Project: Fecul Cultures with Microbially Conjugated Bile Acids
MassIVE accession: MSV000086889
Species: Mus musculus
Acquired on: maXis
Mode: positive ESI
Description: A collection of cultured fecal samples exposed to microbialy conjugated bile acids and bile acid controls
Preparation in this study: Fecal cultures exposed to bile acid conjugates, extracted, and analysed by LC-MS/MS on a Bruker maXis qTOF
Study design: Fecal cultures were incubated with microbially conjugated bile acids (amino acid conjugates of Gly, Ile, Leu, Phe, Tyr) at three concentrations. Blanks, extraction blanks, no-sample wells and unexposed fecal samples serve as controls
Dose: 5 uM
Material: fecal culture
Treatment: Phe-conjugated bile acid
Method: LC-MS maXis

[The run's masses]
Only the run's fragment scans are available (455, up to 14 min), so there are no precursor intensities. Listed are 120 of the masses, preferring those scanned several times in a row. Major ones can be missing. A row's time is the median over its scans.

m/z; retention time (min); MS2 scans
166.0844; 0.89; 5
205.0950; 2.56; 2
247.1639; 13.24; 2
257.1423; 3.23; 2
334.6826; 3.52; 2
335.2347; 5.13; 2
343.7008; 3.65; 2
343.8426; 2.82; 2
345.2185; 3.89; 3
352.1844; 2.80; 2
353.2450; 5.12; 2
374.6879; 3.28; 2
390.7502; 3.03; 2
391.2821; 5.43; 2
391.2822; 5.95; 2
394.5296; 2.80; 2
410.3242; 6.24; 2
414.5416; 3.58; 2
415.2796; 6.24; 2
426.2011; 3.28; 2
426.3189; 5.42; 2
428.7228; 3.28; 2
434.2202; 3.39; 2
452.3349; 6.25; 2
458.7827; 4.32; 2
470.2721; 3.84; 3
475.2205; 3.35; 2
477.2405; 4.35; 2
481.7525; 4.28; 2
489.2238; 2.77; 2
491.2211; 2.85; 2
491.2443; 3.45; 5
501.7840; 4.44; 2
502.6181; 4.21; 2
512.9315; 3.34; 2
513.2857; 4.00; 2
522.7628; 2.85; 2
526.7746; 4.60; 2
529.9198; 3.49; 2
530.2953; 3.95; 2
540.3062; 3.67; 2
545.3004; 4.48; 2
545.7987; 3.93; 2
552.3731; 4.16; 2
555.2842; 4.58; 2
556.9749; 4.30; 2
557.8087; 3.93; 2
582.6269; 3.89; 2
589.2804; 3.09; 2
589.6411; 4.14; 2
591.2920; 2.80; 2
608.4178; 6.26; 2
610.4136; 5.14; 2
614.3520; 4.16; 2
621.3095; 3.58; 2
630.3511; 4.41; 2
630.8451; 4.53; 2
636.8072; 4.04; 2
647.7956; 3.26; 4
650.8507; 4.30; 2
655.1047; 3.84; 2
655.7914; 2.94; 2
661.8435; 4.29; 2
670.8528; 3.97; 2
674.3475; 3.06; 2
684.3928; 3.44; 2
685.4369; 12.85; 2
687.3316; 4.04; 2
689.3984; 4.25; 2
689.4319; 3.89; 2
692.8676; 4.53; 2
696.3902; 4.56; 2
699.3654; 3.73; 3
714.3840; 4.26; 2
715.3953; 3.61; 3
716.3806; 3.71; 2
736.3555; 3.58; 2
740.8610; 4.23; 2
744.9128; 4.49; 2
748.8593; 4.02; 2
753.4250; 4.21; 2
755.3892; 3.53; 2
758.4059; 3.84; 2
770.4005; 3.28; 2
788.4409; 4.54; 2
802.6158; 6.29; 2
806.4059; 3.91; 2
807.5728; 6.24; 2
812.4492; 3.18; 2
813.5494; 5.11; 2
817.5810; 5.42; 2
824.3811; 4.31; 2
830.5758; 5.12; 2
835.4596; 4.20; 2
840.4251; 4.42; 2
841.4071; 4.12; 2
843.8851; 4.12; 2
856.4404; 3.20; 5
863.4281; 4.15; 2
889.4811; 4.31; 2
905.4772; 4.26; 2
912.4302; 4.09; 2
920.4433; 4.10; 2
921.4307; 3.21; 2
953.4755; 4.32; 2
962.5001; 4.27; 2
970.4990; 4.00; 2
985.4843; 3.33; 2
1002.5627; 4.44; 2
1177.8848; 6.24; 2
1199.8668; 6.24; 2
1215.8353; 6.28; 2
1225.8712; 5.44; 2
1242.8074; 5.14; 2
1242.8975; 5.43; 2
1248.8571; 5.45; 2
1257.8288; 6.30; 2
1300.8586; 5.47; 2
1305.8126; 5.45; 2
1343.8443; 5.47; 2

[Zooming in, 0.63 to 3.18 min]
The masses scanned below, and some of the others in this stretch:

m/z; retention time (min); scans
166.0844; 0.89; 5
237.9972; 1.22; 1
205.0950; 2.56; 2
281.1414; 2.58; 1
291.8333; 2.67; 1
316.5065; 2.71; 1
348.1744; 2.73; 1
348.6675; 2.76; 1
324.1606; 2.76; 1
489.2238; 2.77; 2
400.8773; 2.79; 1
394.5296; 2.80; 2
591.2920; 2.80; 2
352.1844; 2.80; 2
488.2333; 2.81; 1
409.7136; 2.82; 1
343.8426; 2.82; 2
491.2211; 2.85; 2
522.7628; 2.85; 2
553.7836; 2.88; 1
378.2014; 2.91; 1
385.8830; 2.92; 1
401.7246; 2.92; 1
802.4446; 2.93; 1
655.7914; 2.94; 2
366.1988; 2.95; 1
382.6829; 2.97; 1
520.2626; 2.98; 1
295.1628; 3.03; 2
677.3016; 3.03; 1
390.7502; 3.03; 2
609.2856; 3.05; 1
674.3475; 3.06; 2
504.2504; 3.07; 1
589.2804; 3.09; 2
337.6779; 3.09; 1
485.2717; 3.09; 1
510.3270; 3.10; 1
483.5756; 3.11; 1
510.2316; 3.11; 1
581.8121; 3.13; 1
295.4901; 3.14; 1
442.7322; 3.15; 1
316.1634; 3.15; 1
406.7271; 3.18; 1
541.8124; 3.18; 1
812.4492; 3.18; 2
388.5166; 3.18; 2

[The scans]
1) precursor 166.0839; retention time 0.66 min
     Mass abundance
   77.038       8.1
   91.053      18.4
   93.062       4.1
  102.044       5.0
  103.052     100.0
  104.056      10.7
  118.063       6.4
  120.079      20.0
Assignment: Precursor loses CH2O2 to 120.079. Low-mass fragments fit 120.079 C8H10N+, 91.053 C7H7+. Commonly read as 120.079 (phenylalanine immonium), 91.053 (benzyl or tropylium), though other structures fit.

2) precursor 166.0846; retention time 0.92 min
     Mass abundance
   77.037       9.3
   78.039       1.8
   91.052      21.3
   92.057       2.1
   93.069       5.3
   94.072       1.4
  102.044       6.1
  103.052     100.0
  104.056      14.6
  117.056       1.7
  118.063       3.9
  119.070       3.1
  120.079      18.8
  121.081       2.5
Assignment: Precursor loses CH2O2 to 120.079, C2H5NO2 to 91.052. Ranked ion formulas (unconfirmed): C9H12NO2+, score 0.50. If right, neutral C9H11NO2, [M+H]+. Assuming C9H12NO2+: assigned ions: 120.079 C8H10N+, 103.052 C8H7+, 93.069 C7H9+, 77.037 C6H5+. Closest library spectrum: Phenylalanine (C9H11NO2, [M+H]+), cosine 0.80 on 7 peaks; too weak to name it.

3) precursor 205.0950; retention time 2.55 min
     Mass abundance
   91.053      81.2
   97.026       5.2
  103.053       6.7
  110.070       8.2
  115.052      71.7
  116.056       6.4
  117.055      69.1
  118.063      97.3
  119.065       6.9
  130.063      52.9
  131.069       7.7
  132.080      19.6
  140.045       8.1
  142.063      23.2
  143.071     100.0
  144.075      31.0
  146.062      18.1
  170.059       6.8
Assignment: C11H13N2O2+; most likely C11H12N2O2 as [M+H]+. No structure assigned. A better scan would help confirm this.
Peak assignments: 91.053 = C7H7+; 103.053 = C8H7+; 115.052 = C9H7+ (C2H6N2O2 lost); 132.080 = C9H10N+ (C2H3NO2 lost); 142.063 = C10H8N+ (CH5NO2 lost); 143.071 = C10H9N+•; 170.059 = C11H8NO+ (H2O + NH3 lost)
Chance of each structure for C11H12N2O2 [M+H]+: Tryptophan, NC(Cc1c[nH]c2ccccc12)C(=O)O: 11%; other: 89%

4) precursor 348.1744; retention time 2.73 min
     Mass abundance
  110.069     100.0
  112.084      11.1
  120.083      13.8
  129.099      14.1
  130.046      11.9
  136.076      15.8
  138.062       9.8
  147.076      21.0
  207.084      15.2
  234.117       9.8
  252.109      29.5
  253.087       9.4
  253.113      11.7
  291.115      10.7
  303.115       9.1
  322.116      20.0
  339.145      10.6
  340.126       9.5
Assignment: Low-mass fragments fit 110.069 C5H8N3+. Commonly read as 110.069 (histidine immonium), though other structures fit.

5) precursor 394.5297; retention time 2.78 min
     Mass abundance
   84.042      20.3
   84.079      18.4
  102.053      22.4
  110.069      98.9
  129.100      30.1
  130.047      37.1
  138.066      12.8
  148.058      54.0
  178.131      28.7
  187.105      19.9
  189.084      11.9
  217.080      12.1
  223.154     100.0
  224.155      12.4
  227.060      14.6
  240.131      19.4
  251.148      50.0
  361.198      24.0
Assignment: No annotation.

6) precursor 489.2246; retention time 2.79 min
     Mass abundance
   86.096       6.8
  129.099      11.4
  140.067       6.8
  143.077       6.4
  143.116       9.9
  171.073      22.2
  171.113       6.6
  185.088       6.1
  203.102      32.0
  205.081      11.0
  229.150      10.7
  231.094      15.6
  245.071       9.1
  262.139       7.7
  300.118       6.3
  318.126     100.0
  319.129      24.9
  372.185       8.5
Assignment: Low-mass fragments fit 86.096 C5H12N+.

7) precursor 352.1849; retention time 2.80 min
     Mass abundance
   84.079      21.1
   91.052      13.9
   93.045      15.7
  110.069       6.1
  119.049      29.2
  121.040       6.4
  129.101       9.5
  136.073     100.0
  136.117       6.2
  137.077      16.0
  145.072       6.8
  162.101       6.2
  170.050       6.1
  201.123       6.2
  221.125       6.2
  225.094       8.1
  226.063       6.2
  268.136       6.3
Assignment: C17H26N3O5+; most likely C17H25N3O5 as [M+H]+. No structure assigned.

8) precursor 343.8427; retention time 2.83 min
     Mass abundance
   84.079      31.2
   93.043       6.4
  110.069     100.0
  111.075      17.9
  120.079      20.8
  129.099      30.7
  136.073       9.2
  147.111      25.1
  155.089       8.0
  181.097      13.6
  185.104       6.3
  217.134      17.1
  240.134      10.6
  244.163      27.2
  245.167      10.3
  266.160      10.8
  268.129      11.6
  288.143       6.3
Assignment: Low-mass fragments fit 120.079 C8H10N+, 93.043 C5H5N2+, 84.079 C5H10N+. Commonly read as 120.079 (phenylalanine immonium), 84.079 (lysine or pipecolate immonium), though other structures fit.

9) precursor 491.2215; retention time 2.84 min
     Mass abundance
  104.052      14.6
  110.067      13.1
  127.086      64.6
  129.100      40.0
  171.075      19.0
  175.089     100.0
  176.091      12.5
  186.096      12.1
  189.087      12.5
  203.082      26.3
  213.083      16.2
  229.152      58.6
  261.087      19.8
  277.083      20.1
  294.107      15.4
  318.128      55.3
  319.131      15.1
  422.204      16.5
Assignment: Low-mass fragments fit 171.075 C7H11N2O3+, 127.086 C6H11N2O+.

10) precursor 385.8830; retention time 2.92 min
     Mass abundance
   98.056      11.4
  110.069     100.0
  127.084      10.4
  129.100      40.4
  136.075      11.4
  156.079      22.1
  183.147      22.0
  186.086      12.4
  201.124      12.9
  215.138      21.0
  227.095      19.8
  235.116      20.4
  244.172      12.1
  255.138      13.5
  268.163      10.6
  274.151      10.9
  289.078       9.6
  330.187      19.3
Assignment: Low-mass fragments fit 156.079 C11H10N+.

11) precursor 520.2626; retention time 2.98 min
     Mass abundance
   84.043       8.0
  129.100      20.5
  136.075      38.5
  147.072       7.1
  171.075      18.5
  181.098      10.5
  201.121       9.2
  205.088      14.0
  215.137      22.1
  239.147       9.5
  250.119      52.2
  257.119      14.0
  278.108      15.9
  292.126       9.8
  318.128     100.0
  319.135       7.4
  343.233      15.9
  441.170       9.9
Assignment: Low-mass fragments fit 136.075 C8H10NO+. Commonly read as 136.075 (tyrosine immonium), though other structures fit.

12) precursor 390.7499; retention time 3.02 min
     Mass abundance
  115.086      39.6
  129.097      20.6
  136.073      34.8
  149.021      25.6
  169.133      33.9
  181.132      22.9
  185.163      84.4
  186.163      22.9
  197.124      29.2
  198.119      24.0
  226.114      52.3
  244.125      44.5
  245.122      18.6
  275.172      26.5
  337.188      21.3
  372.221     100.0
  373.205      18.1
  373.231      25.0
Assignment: Low-mass fragments fit 115.086 C5H11N2O+.

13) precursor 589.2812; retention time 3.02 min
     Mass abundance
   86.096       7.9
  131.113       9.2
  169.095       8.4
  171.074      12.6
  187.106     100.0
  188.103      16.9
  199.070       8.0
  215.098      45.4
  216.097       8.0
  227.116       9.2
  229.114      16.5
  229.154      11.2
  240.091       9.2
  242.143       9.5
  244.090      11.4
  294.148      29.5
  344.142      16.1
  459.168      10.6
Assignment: C24H41N6O11+; most likely C24H40N6O11 as [M+H]+. No structure assigned. A better scan would help confirm this.
Peak assignments: 86.096 = C5H12N+; 169.095 = C8H13N2O2+; 171.074 = C7H11N2O3+; 187.106 = C8H15N2O3+; 216.097 = C8H14N3O4+; 227.116 = C14H15N2O+; 229.114 = C8H15N5O3+•; 229.154 = C11H21N2O3+; 240.091 = C5H14N5O6+; 242.143 = C6H20N5O5+; 244.090 = C9H14N3O5+; 344.142 = C14H22N3O7+; 459.168 = C18H27N4O10+
Chance of each structure for C24H40N6O11 [M+H]+: CC(C)CC(NC(=O)C(CC(N)=O)NC(=O)C(CCC(=O)O)NC(=O)C(NC(=O)C(N)CC(=O)O)C(C)C)C(=O)O (in silico): 6%; CCC(C)C(NC(=O)C(CC(N)=O)NC(=O)C(CCC(=O)O)NC(=O)C(NC(=O)C(N)CC(=O)O)C(C)C)C(=O)O (in silico): 4%; other: 90%

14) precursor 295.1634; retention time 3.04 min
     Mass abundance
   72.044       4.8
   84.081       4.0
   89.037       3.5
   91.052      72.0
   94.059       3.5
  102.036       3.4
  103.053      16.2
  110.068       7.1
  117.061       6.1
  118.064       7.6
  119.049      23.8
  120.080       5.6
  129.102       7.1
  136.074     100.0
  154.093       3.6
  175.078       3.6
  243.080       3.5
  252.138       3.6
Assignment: Likely H-Tyr-Leu-OH, CC(C)CC(NC(=O)C(N)Cc1ccc(O)cc1)C(=O)O or a close isomer (C15H22N2O4, [M+H]+). A better scan would help confirm this.
Peak assignments: 72.044 = C3H6NO+; 103.053 = C8H7+; 118.064 = C8H8N+; 119.049 = C8H7O+; 120.080 = C8H10N+; 129.102 = C6H13N2O+; 136.074 = C8H10NO+
Chance of each structure for C15H22N2O4 [M+H]+: H-Tyr-Leu-OH, CC(C)CC(NC(=O)C(N)Cc1ccc(O)cc1)C(=O)O: 36%; H-Tyr-Ile-OH, CCC(C)C(NC(=O)C(N)Cc1ccc(O)cc1)C(=O)O: 8%; other: 56%

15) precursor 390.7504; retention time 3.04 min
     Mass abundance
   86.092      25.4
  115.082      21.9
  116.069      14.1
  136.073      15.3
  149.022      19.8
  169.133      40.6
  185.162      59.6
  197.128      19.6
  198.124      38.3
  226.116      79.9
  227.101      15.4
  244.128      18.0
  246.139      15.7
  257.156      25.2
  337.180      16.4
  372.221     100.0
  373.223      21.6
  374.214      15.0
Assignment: Low-mass fragments fit 116.069 C5H10NO2+.

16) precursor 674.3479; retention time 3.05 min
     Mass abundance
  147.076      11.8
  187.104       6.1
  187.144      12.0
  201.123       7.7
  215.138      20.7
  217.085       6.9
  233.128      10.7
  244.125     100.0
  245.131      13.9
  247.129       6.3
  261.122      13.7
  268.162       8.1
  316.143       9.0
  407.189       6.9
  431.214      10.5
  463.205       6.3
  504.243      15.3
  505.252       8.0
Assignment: C32H48N7O9+; most likely C32H47N7O9 as [M+H]+. No structure assigned.
Peak assignments: 147.076 = C5H11N2O3+; 215.138 = C10H19N2O3+; 217.085 = C13H13O3+; 244.125 = C8H16N6O3+•; 247.129 = C11H15N6O+; 261.122 = C14H17N2O3+; 407.189 = C19H27N4O6+; 431.214 = C23H31N2O6+; 463.205 = C23H31N2O8+
Chance of each structure for C32H47N7O9 [M+H]+: CC(N)C(=O)NC(C(=O)N1CCCC1C(=O)NC(Cc1ccc(O)cc1)C(=O)N1CCCC1C(=O)NC(CCC(N)=O)C(=O)O)C(C)C: 14%; other: 86%

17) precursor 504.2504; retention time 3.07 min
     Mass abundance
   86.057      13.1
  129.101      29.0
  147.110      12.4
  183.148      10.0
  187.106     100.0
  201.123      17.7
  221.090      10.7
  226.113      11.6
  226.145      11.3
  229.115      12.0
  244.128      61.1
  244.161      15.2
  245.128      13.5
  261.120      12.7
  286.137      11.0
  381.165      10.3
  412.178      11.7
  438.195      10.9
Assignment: Low-mass fragments fit 129.101 C6H13N2O+.

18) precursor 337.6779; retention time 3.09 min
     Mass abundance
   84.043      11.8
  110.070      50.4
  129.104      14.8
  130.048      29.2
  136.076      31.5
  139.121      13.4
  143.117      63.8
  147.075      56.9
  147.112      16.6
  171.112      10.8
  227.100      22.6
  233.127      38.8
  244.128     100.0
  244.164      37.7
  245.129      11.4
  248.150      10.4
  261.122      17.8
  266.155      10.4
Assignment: Low-mass fragments fit 130.048 C5H8NO3+, 110.070 C5H8N3+. Commonly read as 110.070 (histidine immonium), though other structures fit.

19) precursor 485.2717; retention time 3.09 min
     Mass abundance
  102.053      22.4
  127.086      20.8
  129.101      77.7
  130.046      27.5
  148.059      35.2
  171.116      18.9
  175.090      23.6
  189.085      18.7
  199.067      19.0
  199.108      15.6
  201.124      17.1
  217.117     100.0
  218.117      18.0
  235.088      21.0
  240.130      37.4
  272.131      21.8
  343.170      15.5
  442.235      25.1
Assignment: Low-mass fragments fit 171.116 C13H15+, 129.101 C6H13N2O+, 127.086 C6H11N2O+.

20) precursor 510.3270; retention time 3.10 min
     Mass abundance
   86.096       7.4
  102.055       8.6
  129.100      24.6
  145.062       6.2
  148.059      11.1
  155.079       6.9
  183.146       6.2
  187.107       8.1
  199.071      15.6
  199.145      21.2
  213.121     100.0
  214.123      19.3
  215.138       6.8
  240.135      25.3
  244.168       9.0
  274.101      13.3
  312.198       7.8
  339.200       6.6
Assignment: Best ion formula, uncertain: C25H44N5O6+. A better scan would help confirm this.
Peak assignments: 86.096 = C5H12N+; 102.055 = C4H8NO2+; 129.100 = C6H13N2O+; 155.079 = C7H11N2O2+; 187.107 = C8H15N2O3+; 199.071 = C8H11N2O4+; 213.121 = C10H17N2O3+; 244.168 = C16H22NO+; 274.101 = C10H16N3O6+; 339.200 = C16H27N4O4+

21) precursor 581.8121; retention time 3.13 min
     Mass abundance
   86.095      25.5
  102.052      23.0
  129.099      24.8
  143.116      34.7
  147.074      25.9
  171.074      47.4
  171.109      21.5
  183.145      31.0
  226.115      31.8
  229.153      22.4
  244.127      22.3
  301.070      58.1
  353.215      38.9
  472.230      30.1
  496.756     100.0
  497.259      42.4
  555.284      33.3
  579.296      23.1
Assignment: Low-mass fragments fit 171.074 C7H11N2O3+, 147.074 C5H11N2O3+, 86.095 C5H12N+. Commonly read as 86.095 (leucine or isoleucine immonium), though other structures fit.

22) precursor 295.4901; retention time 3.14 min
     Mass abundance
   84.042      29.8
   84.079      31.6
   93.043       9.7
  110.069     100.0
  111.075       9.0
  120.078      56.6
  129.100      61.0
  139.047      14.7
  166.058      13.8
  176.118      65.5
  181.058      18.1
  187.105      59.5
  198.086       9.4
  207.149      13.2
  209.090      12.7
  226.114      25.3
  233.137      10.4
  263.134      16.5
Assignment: Low-mass fragments fit 93.043 C5H5N2+.

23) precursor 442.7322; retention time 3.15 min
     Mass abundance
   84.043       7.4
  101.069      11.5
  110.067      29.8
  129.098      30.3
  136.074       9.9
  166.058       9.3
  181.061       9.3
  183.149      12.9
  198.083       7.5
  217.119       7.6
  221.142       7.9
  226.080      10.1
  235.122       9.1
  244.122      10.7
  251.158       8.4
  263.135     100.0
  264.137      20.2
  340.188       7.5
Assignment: Low-mass fragments fit 136.074 C8H10NO+, 84.043 C4H6NO+.

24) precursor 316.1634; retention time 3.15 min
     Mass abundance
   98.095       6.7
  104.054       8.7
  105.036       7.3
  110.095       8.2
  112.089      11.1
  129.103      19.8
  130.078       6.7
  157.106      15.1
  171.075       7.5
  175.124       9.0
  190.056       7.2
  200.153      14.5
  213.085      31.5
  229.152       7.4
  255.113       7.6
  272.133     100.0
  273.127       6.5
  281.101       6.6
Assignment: Low-mass fragments fit 171.075 C7H11N2O3+, 110.095 C7H12N+.

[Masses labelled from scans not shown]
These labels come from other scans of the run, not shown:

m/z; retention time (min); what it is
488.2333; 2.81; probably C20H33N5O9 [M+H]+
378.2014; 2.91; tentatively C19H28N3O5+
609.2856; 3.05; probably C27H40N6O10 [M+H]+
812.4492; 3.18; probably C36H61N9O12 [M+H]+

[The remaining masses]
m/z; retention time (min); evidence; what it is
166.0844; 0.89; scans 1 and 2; unassigned
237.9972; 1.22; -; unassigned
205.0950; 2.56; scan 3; probably C11H12N2O2 [M+H]+
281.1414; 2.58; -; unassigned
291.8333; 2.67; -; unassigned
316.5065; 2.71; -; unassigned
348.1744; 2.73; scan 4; unassigned
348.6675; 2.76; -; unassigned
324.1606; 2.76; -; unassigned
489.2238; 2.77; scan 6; unassigned
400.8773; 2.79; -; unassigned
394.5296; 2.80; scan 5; unassigned
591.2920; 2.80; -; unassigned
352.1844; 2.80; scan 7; probably C17H25N3O5 [M+H]+
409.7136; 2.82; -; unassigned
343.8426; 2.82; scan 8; unassigned
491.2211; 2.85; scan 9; unassigned
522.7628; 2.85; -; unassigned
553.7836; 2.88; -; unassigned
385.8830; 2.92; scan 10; unassigned
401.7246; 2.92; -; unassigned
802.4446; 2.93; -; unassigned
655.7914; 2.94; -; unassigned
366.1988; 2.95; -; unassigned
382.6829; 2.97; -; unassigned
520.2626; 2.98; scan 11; unassigned
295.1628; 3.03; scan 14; likely H-Tyr-Leu-OH or an isomer, C15H22N2O4 [M+H]+
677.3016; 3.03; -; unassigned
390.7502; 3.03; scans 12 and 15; unassigned
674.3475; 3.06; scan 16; probably C32H47N7O9 [M+H]+
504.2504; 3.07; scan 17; unassigned
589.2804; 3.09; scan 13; probably C24H40N6O11 [M+H]+
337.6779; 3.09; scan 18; unassigned
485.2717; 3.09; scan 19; unassigned
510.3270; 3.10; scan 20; tentatively C25H44N5O6+
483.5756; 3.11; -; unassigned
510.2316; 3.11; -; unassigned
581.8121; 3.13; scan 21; unassigned
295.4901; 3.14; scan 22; unassigned
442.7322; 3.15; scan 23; unassigned
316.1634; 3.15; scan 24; unassigned
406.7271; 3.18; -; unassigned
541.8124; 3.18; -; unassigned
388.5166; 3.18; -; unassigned